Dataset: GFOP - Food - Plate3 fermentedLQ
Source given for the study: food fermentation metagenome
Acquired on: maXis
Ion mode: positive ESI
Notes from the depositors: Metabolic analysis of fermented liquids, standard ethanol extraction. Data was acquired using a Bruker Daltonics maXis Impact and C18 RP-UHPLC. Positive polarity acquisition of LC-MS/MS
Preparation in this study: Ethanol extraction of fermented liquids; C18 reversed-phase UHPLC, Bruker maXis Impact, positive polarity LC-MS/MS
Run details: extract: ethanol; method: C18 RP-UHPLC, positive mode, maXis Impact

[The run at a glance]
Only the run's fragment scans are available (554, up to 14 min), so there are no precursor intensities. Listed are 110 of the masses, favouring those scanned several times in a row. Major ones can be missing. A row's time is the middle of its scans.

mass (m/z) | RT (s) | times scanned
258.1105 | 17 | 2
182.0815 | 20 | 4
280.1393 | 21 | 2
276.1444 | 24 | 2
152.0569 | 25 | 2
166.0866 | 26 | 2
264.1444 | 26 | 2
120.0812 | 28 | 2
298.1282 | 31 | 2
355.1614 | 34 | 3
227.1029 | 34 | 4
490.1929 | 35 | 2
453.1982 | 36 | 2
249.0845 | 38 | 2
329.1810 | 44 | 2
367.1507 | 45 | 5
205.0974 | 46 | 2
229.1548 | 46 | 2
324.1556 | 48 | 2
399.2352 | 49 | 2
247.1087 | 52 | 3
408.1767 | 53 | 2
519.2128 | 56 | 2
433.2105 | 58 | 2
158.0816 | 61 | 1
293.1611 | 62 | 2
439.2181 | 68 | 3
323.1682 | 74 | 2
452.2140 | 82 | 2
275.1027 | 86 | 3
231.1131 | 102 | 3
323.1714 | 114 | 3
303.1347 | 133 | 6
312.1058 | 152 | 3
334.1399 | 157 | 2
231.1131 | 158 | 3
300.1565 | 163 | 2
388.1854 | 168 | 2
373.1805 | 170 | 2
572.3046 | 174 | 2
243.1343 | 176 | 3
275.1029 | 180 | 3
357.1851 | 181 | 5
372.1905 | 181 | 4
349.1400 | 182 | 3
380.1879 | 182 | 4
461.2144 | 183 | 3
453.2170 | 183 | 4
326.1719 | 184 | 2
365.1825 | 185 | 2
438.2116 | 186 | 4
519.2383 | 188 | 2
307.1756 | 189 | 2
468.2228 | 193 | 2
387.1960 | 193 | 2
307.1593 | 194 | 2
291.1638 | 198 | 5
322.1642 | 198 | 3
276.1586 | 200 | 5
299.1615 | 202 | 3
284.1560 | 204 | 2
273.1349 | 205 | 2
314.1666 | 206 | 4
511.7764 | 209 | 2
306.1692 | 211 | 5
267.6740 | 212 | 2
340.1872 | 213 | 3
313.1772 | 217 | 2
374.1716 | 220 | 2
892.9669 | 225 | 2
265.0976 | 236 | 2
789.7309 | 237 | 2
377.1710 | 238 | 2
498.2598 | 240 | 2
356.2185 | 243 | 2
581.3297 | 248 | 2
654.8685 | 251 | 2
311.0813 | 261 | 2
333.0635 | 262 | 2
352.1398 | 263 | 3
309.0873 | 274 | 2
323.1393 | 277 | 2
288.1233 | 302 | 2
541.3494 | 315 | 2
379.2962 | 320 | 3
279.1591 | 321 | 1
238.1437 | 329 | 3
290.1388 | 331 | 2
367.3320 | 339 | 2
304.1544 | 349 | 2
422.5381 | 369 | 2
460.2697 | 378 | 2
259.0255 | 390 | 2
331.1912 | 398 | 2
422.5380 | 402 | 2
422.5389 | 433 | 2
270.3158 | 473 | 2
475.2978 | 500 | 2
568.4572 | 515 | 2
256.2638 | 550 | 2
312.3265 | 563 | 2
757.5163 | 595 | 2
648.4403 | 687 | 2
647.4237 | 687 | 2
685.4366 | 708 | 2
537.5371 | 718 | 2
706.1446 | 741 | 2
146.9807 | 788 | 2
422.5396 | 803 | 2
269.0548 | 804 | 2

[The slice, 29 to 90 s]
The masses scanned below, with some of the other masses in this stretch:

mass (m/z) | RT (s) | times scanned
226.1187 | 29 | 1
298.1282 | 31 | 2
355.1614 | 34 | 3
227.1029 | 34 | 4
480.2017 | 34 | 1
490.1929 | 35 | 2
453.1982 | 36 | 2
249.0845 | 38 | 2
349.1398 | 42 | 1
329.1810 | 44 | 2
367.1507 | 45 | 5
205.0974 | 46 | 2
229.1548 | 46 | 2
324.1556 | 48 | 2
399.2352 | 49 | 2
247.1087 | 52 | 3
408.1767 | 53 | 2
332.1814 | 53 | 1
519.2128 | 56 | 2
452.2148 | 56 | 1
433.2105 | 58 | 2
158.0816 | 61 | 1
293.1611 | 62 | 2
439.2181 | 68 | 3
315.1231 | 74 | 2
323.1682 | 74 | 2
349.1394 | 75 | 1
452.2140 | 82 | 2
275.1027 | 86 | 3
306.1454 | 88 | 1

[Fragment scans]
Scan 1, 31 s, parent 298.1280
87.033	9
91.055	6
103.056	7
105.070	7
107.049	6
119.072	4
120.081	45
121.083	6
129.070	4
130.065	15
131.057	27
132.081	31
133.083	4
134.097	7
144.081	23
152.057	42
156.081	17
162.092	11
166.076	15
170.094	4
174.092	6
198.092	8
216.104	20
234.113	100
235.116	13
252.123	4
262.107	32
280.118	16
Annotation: C14H20NO6+; most likely C14H19NO6 as [M+H]+. No structure assigned. Estimated probability 0.98. Likely class: Carboxylic acids and derivatives.
Chance of each structure for C14H19NO6 [M+H]+: O=C(O)C(Cc1ccccc1)NCC1(O)OCC(O)C1O: 0.28; O=CC(NC(Cc1ccccc1)C(=O)O)C(O)C(O)CO (in silico): 0.05; O=C(O)C(Cc1ccccc1)N=CC(O)C(O)C(O)CO (in silico): 0.03; not listed: 0.64
Peak assignments: 91.055: C7H7+; 105.070: C8H9+; 107.049: C7H7O+; 120.081: C8H10N+; 130.065: C9H8N+; 132.081: C9H10N+; 134.097: C9H12N+; 144.081: C10H10N+; 156.081: C11H10N+; 162.092: C10H12NO+; 174.092: C11H12NO+; 198.092: C13H12NO+; 216.104: C13H14NO2+; 234.113: C13H16NO3+ loss of CH2O2 + H2O; 252.123: C13H18NO4+ loss of CH2O2; 262.107: C14H16NO4+ loss of 2 H2O; 280.118: C14H18NO5+ loss of H2O

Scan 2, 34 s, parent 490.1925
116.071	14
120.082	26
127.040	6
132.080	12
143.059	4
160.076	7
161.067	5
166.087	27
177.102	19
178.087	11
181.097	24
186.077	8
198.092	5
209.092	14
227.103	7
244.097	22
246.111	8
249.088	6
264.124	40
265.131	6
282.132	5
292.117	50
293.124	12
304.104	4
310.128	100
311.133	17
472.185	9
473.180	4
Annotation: C21H32NO12+; most likely C21H31NO12 as [M+H]+. No structure assigned. Estimated probability 0.96.
Chance of each structure for C21H31NO12 [M+H]+: O=C(O)C(Cc1ccccc1)NCC1(O)OCC(O)C(OC2OC(CO)C(O)C(O)C2O)C1O: 0.24; O=C(O)C(Cc1ccccc1)NCC1(O)OC(CO)C(OC2OC(CO)C(O)C(O)C2O)C1O (in silico): 0.06; not listed: 0.70
Peak assignments: 116.071: C5H10NO2+; 120.082: C8H10N+; 127.040: C6H7O3+; 160.076: C10H10NO+; 166.087: C9H12NO2+; 178.087: C10H12NO2+; 186.077: C8H12NO4+; 198.092: C13H12NO+; 244.097: C14H14NO3+; 264.124: C14H18NO4+; 265.131: C11H21O7+; 292.117: C15H18NO5+; 304.104: C12H18NO8+; 310.128: C15H20NO6+; 472.185: C21H30NO11+ loss of H2O

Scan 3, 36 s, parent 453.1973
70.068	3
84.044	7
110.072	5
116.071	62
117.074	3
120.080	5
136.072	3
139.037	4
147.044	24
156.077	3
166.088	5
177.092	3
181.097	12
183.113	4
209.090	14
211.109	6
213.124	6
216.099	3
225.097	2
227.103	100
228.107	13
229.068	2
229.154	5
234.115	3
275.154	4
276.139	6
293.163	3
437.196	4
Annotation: Ion formula C20H29N4O8+; adduct and structure open. Estimated probability 0.93.
Peak assignments: 84.044: C4H6NO+; 110.072: C5H8N3+; 116.071: C5H10NO2+; 147.044: C9H7O2+; 181.097: C9H13N2O2+; 211.109: C10H15N2O3+; 213.124: C10H17N2O3+; 227.103: C10H15N2O4+; 229.154: C11H21N2O3+; 275.154: C19H19N2+; 276.139: C19H18NO+

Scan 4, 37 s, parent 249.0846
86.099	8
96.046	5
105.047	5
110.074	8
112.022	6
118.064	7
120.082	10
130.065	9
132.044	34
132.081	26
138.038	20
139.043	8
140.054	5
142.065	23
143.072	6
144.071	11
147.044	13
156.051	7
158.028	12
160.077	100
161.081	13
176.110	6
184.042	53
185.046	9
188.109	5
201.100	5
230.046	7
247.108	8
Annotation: [M+Na]+ of C10H14N2O4; a weak lead is PyroGlu-Pro, O=C1CCC(C(=O)N2CCCC2C(=O)O)N1 or something close to it. This ion alone may not settle the call. Estimated probability 0.54.
Peak assignments: 118.064: C6H9NNa+; 130.065: C9H8N+; 132.044: C8H6NO+; 132.081: C9H10N+; 147.044: C9H7O2+; 160.077: C10H10NO+

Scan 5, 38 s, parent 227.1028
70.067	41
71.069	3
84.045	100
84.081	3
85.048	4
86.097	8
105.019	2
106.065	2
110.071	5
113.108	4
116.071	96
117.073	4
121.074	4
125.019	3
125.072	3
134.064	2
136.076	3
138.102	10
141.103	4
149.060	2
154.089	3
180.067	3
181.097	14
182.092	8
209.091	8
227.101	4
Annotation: Appears at about the same time as scan 4, and together they fit one molecule, C10H14N2O4, as [M+Na]+ there and [M+H]+ here. C10H14N2O4, seen as [M+H]+. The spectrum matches PyroGlu-Pro, O=C1CCC(C(=O)N2CCCC2C(=O)O)N1 (MSI level 2). (Organic acids and derivatives / Carboxylic acids and derivatives).
Peak assignments: 84.045: C4H6NO+ (*C1CCC(=O)N1); 84.081: C5H10N+; 86.097: C5H12N+; 116.071: C5H10NO2+; 136.076: C8H10NO+ loss of C2H5NO3; 181.097: C9H13N2O2+ loss of CH2O2; 227.101: C10H15N2O4+ precursor

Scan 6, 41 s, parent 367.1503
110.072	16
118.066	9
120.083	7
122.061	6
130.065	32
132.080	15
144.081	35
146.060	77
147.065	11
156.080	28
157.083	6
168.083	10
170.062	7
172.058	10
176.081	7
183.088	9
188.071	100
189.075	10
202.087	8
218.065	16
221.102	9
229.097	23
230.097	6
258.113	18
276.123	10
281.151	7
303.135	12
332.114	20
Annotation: Level 3: C17H22N2O7 | [M+H]+ | 1-beta-D-Glucopyranosyl-L-tryptophan or isomer | NC(Cc1cn(C2OC(CO)C(O)C(O)C2O)c2ccccc12)C(=O)O. Belongs to Nucleosides, nucleotides, and analogues / Nucleoside and nucleotide analogues.
Peak assignments: 118.066: C8H8N+; 130.065: C9H8N+; 132.080: C9H10N+; 144.081: C10H10N+; 146.060: C9H8NO+; 188.071: C11H10NO2+; 202.087: C12H12NO2+; 229.097: C13H13N2O2+; 258.113: C15H16NO3+; 276.123: C15H18NO4+ loss of C2H5NO3; 303.135: C16H19N2O4+ loss of CH2O2 + H2O; 332.114: C17H18NO6+ loss of H2O + NH3

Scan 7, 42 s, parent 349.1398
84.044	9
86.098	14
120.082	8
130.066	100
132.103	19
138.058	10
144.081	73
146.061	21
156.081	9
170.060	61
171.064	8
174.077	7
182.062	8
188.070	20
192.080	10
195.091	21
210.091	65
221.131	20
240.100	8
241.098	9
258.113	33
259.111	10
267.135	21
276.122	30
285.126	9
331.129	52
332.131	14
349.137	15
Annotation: Appears at about the same time as scan 6, and together they fit one molecule, C17H22N2O7, as [M+H]+ there and [M+H-H2O]+ here. So this ion is probably C17H21N2O6+.
Peak assignments: 84.044: C4H6NO+; 120.082: C8H10N+; 130.066: C9H8N+; 132.103: C6H14NO2+; 144.081: C10H10N+; 146.061: C9H8NO+; 156.081: C11H10N+; 170.060: C11H8NO+; 174.077: C7H12NO4+; 188.070: C11H10NO2+; 192.080: C11H12O3+•; 195.091: C13H11N2+; 210.091: C14H12NO+; 241.098: C14H13N2O2+; 258.113: C15H16NO3+ loss of C2H5NO3; 267.135: C13H19N2O4+ loss of C4H2O2; 331.129: C17H19N2O5+ loss of H2O; 349.137: C17H21N2O6+ precursor

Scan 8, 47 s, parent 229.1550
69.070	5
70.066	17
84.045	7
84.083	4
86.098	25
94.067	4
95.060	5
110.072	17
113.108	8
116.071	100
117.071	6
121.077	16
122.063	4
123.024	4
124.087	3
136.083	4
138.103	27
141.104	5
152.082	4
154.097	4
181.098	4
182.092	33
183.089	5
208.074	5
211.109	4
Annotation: Ion formula C11H21N2O3+; adduct and structure open. Estimated probability 0.92. Likely class: Carboxylic acids and derivatives. Possibly formed in the source.
Peak assignments: 69.070: C5H9+; 84.045: C4H6NO+; 95.060: C5H7N2+; 113.108: C6H13N2+; 116.071: C5H10NO2+; 117.071: C9H9+; 121.077: C7H9N2+; 141.104: C7H13N2O+ loss of C4H8O2

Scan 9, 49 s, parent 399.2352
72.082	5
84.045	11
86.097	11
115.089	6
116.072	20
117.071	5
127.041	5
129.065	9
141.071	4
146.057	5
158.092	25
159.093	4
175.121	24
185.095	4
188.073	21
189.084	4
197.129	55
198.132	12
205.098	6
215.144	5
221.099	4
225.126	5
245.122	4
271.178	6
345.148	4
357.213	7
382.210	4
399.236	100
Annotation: C17H31N6O5+; most likely C17H30N6O5 as [M+H]+. No structure assigned. Estimated probability 0.91. Likely class: Polypeptides.
Chance of each structure for C17H30N6O5 [M+H]+: CC(C)CC(NC(=O)C1CCC(=O)N1)C(=O)NC(CCCN=C(N)N)C(=O)O: 0.13; Pyroglutamylisoleucylarginine, CCC(C)C(NC(=O)C1CCC(=O)N1)C(=O)NC(CCCN=C(N)N)C(=O)O: 0.08; not listed: 0.79
Peak assignments: 72.082: C4H10N+; 84.045: C4H6NO+; 86.097: C5H12N+; 116.072: C5H10NO2+; 141.071: C11H9+; 146.057: C4H8N3O3+; 158.092: C6H12N3O2+; 159.093: C10H11N2+; 197.129: C10H17N2O2+; 205.098: C11H13N2O2+; 271.178: C12H23N4O3+; 357.213: C16H29N4O5+ loss of CH2N2; 382.210: C17H28N5O5+ loss of NH3; 399.236: C17H31N6O5+ precursor

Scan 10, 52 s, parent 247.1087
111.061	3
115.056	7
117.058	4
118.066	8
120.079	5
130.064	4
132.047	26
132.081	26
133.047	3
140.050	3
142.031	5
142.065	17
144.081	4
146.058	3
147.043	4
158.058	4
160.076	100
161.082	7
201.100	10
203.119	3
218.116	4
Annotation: C13H15N2O3+; most likely C13H14N2O3 as [M+H]+. No structure assigned. Estimated probability 0.94. Likely class: Indoles and derivatives.
Peak assignments: 118.066: C8H8N+; 132.081: C9H10N+; 142.065: C10H8N+; 160.076: C10H10NO+ loss of C3H5NO2

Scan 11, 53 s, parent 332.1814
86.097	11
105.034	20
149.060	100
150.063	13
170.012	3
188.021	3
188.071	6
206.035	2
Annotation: Candidate ion formulas, none certain: C14H26N3O6+, score 0.85. If right, neutral C14H25N3O6, [M+H]+. Under C14H26N3O6+: assigned ions: 188.071 C11H10NO2+, 149.060 C9H9O2+, 105.034 C7H5O+, 86.097 C5H12N+.

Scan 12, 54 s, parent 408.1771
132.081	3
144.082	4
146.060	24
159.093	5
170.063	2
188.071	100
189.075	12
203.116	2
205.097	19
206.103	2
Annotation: [M+CH3CN+H]+ of C17H22N2O7; a weak lead is 1-beta-D-Glucopyranosyl-L-tryptophan, NC(Cc1cn(C2OC(CO)C(O)C(O)C2O)c2ccccc12)C(=O)O or something close to it. This ion alone may not settle the call. Estimated probability 0.55.
Peak assignments: 144.082: C10H10N+; 146.060: C9H8NO+; 159.093: C10H11N2+; 188.071: C11H10NO2+; 205.097: C11H13N2O2+

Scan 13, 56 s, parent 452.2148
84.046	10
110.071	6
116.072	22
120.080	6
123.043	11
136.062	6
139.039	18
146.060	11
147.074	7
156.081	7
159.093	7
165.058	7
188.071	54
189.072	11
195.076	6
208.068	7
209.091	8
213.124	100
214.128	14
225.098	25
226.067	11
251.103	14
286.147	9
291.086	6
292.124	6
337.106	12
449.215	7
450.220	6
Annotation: Small ions: 156.081 C11H10N+, 116.072 C5H10NO2+, 110.071 C5H8N3+.

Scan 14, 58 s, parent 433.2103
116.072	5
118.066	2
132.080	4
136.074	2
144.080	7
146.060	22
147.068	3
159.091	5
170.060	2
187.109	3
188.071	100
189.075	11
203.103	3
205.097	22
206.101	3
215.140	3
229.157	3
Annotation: C21H29N4O6+; most likely C21H28N4O6 as [M+H]+. No structure assigned. Estimated probability 0.95.
Peak assignments: 116.072: C5H10NO2+; 146.060: C9H8NO+; 188.071: C11H10NO2+; 205.097: C11H13N2O2+

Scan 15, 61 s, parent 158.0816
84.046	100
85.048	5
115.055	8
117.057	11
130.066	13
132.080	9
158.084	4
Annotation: No confident match or formula.

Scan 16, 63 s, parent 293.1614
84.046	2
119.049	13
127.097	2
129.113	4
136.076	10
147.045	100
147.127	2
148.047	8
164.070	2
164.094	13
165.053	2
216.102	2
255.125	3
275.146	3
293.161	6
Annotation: C14H21N4O3+; most likely C14H20N4O3 as [M+H]+. No structure assigned. Estimated probability 0.94. Likely class: Cinnamic acids and derivatives.
Chance of each structure for C14H20N4O3 [M+H]+: N=C(N)NCC(O)CCNC(=O)C=Cc1ccc(O)cc1: 0.27; NC(N)=NCCC(O)CNC(=O)C=Cc1ccc(O)cc1: 0.04; not listed: 0.69
Peak assignments: 119.049: C8H7O+; 136.076: C8H10NO+; 147.045: C9H7O2+; 164.094: C9H12N2O+•; 293.161: C14H21N4O3+ precursor

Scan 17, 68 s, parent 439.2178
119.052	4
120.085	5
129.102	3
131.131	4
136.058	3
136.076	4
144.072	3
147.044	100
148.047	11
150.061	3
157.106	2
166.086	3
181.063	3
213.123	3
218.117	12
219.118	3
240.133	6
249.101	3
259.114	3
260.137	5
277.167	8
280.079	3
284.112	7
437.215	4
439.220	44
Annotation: C20H31N4O7+; most likely C20H30N4O7 as [M+H]+. No structure assigned. Estimated probability 0.92.
Chance of each structure for C20H30N4O7 [M+H]+: N=C(N)NCCCCNC(=O)C=Cc1ccc(OC2OC(CO)C(O)C(O)C2O)cc1 (in silico): 0.20; not listed: 0.80
Peak assignments: 147.044: C9H7O2+; 277.167: C14H21N4O2+

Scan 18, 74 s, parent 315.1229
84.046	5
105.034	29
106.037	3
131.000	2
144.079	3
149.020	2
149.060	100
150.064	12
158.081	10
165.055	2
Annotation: [M+H]+ of C18H18O5, probably Diethylene glycol dibenzoate, O=C(OCCOCCOC(=O)c1ccccc1)c1ccccc1. This scan alone may not settle the call. Estimated probability 0.87.
Chance of each structure for C18H18O5 [M+H]+: Diethylene glycol dibenzoate, O=C(OCCOCCOC(=O)c1ccccc1)c1ccccc1: 0.87; not listed: 0.13
Peak assignments: 105.034: C7H5O+ benzoyl; 149.060: C9H9O2+ (*CCOC(=O)c1ccccc1)

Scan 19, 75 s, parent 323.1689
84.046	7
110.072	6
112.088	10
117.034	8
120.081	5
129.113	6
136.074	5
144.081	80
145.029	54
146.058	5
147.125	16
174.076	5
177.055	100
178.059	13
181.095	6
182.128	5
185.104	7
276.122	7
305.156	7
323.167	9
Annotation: Small ions: 147.125 C5H15N4O+, 120.081 C8H10N+.

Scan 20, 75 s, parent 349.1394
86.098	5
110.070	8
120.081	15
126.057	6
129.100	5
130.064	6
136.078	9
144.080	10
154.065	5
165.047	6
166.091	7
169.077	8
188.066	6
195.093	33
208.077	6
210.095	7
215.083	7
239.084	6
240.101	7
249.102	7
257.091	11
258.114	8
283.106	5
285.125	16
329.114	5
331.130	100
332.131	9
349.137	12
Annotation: Tentative composition C17H21N2O6+. Estimated probability 0.53.
Peak assignments: 86.098: C5H12N+; 120.081: C8H10N+; 169.077: C11H9N2+; 195.093: C13H11N2+; 208.077: C14H10NO+; 215.083: C12H11N2O2+; 249.102: C16H13N2O+; 257.091: C14H13N2O3+ loss of C3H8O3; 258.114: C15H16NO3+ loss of C2H5NO3; 285.125: C16H17N2O3+ loss of CH2O2 + H2O; 331.130: C17H19N2O5+ loss of H2O; 349.137: C17H21N2O6+ precursor

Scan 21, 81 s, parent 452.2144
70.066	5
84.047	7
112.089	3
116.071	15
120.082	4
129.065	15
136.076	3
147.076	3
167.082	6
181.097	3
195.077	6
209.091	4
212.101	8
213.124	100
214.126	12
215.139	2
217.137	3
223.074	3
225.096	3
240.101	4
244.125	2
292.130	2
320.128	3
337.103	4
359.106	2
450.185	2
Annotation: C20H30N5O7+; most likely C20H29N5O7 as [M+H]+. No structure assigned. Estimated probability 0.97. Likely class: Polypeptides.
Chance of each structure for C20H29N5O7 [M+H]+: NC(=O)CCC(NC(=O)C1CCC(=O)N1)C(=O)N1CCCC1C(=O)N1CCCC1C(=O)O (in silico): 0.21; not listed: 0.79
Peak assignments: 70.066: C4H8N+; 116.071: C5H10NO2+; 129.065: C5H9N2O2+; 167.082: C8H11N2O2+; 195.077: C9H11N2O3+; 213.124: C10H17N2O3+

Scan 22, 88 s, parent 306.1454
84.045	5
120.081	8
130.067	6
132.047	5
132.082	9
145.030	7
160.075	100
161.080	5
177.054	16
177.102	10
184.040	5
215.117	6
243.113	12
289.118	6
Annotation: Ion formula C15H20N3O4+; adduct and structure open.

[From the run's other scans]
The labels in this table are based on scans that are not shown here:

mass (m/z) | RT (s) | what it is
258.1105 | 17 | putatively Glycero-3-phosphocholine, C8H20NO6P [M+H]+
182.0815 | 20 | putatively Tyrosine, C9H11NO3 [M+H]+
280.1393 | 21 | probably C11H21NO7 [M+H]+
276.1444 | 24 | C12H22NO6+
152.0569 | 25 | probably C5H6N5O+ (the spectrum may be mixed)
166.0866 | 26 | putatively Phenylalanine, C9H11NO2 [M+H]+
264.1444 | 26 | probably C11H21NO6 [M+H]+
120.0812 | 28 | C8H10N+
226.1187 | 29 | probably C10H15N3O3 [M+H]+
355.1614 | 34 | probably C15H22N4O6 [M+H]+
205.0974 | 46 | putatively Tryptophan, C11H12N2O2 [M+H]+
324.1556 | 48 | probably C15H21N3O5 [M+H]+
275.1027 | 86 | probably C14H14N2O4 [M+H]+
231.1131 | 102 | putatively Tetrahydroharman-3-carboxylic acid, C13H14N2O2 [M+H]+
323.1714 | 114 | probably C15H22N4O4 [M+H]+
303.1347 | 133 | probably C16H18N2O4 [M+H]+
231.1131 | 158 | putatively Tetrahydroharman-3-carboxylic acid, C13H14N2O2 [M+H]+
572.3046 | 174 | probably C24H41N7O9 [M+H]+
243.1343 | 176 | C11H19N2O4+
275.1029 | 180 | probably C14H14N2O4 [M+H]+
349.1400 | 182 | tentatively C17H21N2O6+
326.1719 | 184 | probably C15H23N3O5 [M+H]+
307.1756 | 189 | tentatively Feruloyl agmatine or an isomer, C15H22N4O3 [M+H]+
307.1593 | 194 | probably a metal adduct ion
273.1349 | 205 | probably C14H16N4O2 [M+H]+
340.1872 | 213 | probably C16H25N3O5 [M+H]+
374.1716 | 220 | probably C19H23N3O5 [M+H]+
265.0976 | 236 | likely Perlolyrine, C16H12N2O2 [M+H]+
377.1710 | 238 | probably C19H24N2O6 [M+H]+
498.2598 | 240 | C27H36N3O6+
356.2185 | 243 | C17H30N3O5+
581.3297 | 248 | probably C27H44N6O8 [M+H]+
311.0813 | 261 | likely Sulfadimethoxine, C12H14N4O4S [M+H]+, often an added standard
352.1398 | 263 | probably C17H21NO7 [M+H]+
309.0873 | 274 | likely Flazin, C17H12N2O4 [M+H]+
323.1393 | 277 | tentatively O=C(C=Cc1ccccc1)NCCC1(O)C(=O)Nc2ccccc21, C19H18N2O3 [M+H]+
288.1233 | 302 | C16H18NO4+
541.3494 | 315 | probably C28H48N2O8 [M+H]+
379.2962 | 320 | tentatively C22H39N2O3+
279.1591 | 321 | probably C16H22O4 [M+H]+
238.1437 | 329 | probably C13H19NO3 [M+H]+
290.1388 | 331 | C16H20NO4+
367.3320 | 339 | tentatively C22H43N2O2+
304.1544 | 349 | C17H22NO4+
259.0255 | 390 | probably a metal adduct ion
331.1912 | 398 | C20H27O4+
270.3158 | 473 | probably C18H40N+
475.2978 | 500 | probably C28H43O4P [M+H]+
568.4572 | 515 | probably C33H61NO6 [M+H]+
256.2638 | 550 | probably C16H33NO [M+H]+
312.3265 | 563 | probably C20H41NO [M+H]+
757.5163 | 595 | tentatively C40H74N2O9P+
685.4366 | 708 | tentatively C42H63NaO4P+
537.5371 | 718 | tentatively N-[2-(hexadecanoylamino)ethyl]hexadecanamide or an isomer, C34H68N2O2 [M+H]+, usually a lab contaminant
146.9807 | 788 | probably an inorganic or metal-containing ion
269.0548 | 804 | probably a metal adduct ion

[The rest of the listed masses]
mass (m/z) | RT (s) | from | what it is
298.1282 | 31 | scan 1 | probably C14H19NO6 [M+H]+
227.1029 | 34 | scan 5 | putatively PyroGlu-Pro, C10H14N2O4 [M+H]+
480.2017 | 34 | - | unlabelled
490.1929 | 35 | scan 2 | probably C21H31NO12 [M+H]+
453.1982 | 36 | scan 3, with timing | probably [2M+H]+ of the molecule that gives 227.1029 (putatively PyroGlu-Pro)
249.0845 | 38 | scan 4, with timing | probably [M+Na]+ of the molecule that gives 227.1029 (putatively PyroGlu-Pro)
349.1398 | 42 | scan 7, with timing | probably [M+H-H2O]+ of the molecule that gives 367.1507 (tentatively 1-beta-D-Glucopyranosyl-L-tryptophan or an isomer)
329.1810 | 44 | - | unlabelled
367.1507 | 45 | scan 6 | tentatively 1-beta-D-Glucopyranosyl-L-tryptophan or an isomer, C17H22N2O7 [M+H]+
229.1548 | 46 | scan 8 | C11H21N2O3+
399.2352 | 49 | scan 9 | probably C17H30N6O5 [M+H]+
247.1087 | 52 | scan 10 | probably C13H14N2O3 [M+H]+
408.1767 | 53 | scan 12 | tentatively 1-beta-D-Glucopyranosyl-L-tryptophan or an isomer, C17H22N2O7 [M+CH3CN+H]+
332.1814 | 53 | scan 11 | unlabelled
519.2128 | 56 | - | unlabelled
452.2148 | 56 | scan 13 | unlabelled
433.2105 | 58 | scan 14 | probably C21H28N4O6 [M+H]+
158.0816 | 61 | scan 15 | unlabelled
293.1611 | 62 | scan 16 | probably C14H20N4O3 [M+H]+
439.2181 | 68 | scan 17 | probably C20H30N4O7 [M+H]+
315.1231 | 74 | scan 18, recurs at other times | likely Diethylene glycol dibenzoate, C18H18O5 [M+H]+, usually a lab contaminant (perhaps background, or a peak's tail)
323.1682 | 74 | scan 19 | unlabelled
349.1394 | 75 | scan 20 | tentatively C17H21N2O6+
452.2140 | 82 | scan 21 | probably C20H29N5O7 [M+H]+
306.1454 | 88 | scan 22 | probably C15H20N3O4+
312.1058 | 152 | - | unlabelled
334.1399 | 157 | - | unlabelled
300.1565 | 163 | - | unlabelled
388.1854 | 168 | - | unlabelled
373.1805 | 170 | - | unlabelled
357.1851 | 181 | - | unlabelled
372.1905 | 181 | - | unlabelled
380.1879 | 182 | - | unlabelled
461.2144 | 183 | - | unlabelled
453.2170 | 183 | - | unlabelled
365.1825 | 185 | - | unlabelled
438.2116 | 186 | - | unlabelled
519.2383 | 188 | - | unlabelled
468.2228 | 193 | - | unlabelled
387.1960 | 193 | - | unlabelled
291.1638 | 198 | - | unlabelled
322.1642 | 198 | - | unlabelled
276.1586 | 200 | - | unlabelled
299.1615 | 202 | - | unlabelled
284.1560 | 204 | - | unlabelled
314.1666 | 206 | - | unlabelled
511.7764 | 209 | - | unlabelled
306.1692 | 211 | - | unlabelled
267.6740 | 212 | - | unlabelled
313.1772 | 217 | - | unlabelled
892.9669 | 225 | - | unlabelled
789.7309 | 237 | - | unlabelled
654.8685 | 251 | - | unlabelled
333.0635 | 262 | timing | probably [M+Na]+ of the molecule that gives 311.0813 (likely Sulfadimethoxine), often an added standard
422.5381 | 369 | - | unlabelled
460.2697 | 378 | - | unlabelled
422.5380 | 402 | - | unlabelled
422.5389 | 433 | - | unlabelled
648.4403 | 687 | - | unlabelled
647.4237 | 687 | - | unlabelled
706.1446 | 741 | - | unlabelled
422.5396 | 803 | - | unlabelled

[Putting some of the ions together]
- At 34 s, 3 masses probably come from one molecule, putatively PyroGlu-Pro (C10H14N2O4): 227.1029 [M+H]+, 249.0845 [M+Na]+ and 453.1982 [2M+H]+.
- At 45 s, 2 masses probably come from one molecule, tentatively 1-beta-D-Glucopyranosyl-L-tryptophan or an isomer (C17H22N2O7): 367.1507 [M+H]+ and 349.1398 [M+H-H2O]+.
- At 261 s, 2 masses probably come from one molecule, likely Sulfadimethoxine (C12H14N4O4S), often an added standard: 311.0813 [M+H]+ and 333.0635 [M+Na]+.